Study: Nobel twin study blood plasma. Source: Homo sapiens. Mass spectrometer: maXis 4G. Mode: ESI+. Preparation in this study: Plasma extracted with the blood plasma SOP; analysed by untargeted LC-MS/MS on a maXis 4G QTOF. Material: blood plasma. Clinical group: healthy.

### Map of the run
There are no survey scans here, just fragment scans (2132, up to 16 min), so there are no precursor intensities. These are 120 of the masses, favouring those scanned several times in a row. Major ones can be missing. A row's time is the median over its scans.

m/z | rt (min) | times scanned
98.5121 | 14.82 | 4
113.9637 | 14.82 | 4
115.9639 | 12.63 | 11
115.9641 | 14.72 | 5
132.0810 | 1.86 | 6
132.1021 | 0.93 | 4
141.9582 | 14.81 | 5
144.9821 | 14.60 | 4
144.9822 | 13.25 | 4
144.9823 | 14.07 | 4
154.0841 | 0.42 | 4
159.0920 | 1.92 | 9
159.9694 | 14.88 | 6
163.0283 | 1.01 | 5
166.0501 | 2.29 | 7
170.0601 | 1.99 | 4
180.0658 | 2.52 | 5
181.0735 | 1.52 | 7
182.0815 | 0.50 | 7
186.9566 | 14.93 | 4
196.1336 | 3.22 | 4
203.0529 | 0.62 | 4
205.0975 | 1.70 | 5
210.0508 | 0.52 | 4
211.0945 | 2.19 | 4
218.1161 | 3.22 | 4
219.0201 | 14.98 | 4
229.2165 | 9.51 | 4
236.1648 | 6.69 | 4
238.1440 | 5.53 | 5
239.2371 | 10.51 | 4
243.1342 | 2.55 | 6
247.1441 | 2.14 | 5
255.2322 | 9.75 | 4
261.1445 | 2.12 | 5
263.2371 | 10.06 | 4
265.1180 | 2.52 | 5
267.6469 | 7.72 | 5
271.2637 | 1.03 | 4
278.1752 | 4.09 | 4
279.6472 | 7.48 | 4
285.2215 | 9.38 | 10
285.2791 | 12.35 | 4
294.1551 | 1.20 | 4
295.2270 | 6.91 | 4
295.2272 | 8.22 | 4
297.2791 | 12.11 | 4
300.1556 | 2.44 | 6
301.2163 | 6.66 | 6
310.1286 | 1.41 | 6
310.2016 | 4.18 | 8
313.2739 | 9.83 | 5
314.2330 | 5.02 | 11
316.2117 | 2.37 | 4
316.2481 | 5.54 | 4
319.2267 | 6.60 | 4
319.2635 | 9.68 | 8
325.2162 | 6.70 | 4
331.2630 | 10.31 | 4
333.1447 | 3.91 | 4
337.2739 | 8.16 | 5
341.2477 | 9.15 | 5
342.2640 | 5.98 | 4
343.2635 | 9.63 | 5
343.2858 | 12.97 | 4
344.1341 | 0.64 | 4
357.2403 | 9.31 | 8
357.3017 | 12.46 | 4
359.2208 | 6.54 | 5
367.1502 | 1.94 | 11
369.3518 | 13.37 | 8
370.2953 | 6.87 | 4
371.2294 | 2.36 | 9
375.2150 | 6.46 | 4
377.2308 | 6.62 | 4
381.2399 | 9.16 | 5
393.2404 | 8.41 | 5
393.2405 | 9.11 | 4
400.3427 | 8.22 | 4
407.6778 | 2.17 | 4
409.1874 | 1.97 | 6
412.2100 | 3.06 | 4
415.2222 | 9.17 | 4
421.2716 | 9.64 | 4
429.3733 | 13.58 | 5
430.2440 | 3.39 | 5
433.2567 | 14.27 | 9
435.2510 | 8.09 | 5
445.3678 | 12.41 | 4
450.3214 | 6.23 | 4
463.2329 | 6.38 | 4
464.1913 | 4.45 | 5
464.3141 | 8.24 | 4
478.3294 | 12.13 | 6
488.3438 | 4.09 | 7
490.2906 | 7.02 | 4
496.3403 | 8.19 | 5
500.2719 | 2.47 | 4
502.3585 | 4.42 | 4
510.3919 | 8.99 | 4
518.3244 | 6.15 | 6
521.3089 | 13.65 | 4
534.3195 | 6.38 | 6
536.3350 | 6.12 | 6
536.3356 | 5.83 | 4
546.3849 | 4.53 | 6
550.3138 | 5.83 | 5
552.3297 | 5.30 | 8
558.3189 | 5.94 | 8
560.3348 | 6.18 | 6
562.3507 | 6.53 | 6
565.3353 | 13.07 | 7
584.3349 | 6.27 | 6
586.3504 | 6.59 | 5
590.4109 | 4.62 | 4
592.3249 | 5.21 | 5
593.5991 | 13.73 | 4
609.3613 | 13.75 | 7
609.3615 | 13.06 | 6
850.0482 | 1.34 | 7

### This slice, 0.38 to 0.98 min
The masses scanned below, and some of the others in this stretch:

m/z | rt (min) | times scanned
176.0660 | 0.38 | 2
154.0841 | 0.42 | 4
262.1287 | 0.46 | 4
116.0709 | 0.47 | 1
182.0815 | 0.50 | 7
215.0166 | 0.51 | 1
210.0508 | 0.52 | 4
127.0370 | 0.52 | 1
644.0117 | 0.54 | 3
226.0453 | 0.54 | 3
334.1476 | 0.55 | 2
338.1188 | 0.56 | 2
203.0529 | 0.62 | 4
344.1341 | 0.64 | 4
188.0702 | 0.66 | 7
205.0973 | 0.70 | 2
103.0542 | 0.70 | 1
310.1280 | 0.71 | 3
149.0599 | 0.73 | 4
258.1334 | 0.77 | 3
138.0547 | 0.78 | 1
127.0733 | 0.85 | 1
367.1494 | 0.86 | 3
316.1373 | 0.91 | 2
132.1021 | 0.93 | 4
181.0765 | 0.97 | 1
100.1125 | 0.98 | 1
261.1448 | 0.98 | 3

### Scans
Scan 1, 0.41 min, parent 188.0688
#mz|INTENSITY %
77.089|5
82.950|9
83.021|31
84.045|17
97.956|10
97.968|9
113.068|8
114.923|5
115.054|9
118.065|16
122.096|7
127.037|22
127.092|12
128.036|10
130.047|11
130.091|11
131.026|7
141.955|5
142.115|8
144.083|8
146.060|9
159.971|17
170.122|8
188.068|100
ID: Small ions: 122.096 C8H12N+, 118.065 C8H8N+, 84.045 C4H6NO+.

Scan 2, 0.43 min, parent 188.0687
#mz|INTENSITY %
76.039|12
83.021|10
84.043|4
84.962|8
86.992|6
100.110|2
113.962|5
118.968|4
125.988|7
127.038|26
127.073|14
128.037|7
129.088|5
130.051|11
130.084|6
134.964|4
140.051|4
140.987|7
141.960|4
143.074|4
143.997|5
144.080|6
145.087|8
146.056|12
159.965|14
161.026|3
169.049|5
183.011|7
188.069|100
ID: Not annotated.

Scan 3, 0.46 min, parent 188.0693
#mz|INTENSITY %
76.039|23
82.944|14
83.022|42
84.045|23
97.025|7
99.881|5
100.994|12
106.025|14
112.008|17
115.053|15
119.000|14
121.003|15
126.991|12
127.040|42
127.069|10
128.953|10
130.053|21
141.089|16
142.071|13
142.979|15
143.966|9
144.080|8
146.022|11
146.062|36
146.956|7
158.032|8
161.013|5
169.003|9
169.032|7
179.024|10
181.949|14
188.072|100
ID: Neutral losses: C3H6 to 146.022, CO2 to 144.080. Small ions: 144.080 C10H10N+, 84.045 C4H6NO+.

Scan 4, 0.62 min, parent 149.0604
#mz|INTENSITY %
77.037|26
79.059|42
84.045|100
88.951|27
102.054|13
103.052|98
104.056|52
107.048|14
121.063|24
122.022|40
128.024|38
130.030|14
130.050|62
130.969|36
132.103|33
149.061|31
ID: Tentative composition C9H9O2+. A better scan would help confirm this.

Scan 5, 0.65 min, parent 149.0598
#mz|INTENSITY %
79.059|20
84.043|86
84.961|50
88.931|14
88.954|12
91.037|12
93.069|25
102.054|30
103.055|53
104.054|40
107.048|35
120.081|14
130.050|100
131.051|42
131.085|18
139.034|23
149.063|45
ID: Neutral losses: C2H2O to 107.048, CH2O2 to 103.055. Small ions: 103.055 C8H7+.

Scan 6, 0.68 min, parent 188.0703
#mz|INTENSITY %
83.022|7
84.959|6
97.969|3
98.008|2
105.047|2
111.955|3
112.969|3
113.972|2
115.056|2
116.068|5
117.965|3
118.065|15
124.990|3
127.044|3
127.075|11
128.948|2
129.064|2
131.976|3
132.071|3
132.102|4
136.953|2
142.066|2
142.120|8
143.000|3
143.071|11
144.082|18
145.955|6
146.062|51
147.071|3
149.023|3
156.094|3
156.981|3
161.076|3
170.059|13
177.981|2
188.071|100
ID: Tentative composition C11H10NO2+.

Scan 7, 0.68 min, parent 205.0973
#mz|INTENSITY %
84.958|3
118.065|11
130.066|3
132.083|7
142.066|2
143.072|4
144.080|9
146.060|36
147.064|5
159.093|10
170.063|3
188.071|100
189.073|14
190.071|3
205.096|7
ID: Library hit: Tryptophan; C11H12N2O2; [M+H]+; NC(Cc1c[nH]c2ccccc12)C(=O)O. Could also be O=C(O)CNCc1c[nH]c2ccccc12. (Organoheterocyclic compounds / Indoles and derivatives).
Fragment ions: 205.096 C11H13N2O2+ precursor; 188.071 C11H10NO2+ loss of NH3; 159.093 C10H11N2+ loss of CH2O2; 146.060 C9H8NO+ loss of C2H5NO; 144.080 C10H10N+ loss of CH3NO2; 142.066 C10H8N+ loss of CH5NO2; 130.066 C9H8N+ loss of C2H5NO2; 118.065 C8H8N+ loss of C3H5NO2

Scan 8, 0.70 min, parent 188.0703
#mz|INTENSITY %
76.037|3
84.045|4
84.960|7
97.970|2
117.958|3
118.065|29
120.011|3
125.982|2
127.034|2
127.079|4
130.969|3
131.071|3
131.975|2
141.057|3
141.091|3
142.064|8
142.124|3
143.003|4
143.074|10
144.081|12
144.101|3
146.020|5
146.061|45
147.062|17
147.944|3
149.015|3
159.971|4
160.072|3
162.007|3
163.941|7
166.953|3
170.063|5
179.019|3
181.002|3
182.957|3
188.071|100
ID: Appears at about the same time as scan 7, and the two masses fit one molecule, C11H12N2O2, as [M+H]+ there and [M+H-NH3]+ here. So this ion is probably C11H10NO2+.
Fragment ions: 188.071 C11H10NO2+ precursor; 146.061 C9H8NO+ loss of C2H2O; 144.081 C10H10N+ loss of CO2; 143.074 C10H9N+•; 118.065 C8H8N+ loss of C3H2O2; 84.045 C4H6NO+

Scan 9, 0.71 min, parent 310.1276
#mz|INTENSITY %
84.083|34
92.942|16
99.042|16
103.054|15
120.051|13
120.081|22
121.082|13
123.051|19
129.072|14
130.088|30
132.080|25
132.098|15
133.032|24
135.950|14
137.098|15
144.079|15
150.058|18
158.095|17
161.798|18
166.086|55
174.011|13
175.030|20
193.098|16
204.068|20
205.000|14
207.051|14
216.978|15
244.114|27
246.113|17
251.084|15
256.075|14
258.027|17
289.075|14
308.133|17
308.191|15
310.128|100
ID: Small ions: 120.081 C8H10N+, 103.054 C8H7+.

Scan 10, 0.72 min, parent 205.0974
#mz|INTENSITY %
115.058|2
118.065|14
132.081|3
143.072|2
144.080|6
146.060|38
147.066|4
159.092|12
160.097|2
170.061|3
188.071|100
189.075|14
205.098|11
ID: Neutral formula C11H12N2O2 ([M+H]+); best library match Tryptophan, SMILES c1[nH]c2ccccc2c1CC(N)C(=O)O. The isomer O=C(O)CNCc1c[nH]c2ccccc12 fits about as well.
Fragment ions: 205.098 C11H13N2O2+ precursor; 188.071 C11H10NO2+ loss of NH3; 159.092 C10H11N2+ loss of CH2O2; 146.060 C9H8NO+ loss of C2H5NO; 144.080 C10H10N+ loss of CH3NO2; 132.081 C9H10N+ loss of C2H3NO2; 118.065 C8H8N+ loss of C3H5NO2

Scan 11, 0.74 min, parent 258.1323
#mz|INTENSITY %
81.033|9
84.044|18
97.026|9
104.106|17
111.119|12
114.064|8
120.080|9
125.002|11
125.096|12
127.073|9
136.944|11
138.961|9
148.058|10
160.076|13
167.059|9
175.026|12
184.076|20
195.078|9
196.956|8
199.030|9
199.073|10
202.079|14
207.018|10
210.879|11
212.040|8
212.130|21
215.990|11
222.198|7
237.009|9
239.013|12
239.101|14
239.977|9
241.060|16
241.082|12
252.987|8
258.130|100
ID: Small ions: 125.096 C8H13O+, 84.044 C4H6NO+.

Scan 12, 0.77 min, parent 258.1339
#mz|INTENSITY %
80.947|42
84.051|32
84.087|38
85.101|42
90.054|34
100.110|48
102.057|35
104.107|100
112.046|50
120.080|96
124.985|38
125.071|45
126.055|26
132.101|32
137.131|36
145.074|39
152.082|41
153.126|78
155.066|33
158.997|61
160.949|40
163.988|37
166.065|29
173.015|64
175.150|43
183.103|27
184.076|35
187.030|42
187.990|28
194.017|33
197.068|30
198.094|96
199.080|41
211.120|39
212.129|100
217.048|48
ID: Neutral losses: CH2O2 to 212.129. Small ions: 152.082 C7H10N3O+, 126.055 C6H8NO2+, 125.071 C6H9N2O+, 120.080 C8H10N+, 104.107 C5H14NO+, 85.101 C6H13+.

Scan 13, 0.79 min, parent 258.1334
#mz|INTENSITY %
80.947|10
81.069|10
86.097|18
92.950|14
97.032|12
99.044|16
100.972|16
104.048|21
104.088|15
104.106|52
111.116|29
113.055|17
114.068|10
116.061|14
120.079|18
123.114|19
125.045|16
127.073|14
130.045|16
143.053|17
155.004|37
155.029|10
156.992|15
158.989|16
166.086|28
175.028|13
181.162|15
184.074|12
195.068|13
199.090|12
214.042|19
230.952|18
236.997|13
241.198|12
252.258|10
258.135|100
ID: Small ions: 111.116 C8H15+, 99.044 C5H7O2+.

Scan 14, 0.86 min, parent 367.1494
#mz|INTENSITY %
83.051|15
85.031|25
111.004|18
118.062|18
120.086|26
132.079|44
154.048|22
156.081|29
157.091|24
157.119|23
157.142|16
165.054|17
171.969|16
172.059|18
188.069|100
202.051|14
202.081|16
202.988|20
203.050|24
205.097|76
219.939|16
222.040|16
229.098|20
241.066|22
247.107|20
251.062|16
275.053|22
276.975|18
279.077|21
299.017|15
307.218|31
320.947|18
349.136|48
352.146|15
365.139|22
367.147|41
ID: Neutral losses: C6H10O5 to 205.097. Small ions: 156.081 C11H10N+.

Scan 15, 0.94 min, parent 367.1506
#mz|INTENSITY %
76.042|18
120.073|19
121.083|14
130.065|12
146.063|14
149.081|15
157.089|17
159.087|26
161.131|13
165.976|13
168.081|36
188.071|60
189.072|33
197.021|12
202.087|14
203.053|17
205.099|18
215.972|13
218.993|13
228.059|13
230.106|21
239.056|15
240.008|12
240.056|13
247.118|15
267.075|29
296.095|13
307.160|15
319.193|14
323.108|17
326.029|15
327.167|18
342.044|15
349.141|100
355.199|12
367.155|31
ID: Neutral losses: H2O to 349.141. Small ions: 168.081 C12H10N+, 149.081 C6H13O4+, 130.065 C9H8N+.

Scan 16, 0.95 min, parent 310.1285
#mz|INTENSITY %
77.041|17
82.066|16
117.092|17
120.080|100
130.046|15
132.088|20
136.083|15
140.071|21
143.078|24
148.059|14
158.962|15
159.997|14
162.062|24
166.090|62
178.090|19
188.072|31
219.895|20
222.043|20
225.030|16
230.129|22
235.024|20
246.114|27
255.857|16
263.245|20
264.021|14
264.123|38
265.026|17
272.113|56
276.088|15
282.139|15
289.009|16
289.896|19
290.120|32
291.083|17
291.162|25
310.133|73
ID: Neutral losses: CH2O2 to 264.123. Small ions: 120.080 C8H10N+, 82.066 C5H8N+.

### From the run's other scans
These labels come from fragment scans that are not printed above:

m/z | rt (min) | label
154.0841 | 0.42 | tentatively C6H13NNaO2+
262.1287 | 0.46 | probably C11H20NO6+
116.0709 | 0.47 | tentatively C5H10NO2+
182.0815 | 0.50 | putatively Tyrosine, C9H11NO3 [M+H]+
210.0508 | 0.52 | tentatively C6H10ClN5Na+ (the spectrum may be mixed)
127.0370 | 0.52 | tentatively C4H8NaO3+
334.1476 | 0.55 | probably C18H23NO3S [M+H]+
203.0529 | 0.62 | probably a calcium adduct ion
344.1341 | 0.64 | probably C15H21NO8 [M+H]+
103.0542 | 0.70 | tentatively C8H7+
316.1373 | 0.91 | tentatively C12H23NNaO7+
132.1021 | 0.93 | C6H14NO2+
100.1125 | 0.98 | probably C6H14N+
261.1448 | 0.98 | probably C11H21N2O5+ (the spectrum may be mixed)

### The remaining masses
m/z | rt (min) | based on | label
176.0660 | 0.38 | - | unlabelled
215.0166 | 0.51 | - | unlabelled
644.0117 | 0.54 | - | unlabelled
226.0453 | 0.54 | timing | probably [M+2Na-H]+ of the molecule that gives 182.0815 (putatively Tyrosine)
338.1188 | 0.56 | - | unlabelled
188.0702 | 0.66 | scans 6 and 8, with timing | probably [M+H-NH3]+ of the molecule that gives 205.0973 (putatively Tryptophan or an isomer)
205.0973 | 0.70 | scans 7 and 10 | putatively Tryptophan or an isomer, C11H12N2O2 [M+H]+
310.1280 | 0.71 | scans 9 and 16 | unlabelled
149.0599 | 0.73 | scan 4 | tentatively C9H9O2+
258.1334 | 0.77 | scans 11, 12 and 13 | unlabelled
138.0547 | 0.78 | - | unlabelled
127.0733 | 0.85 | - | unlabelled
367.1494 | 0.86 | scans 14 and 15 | unlabelled
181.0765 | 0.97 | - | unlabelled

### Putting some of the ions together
- At 0.50 min, 2 masses probably come from one molecule, putatively Tyrosine (C9H11NO3): 182.0815 [M+H]+ and 226.0453 [M+2Na-H]+.
- At 0.70 min, 2 masses probably come from one molecule, putatively Tryptophan or an isomer (C11H12N2O2): 205.0973 [M+H]+ and 188.0702 [M+H-NH3]+.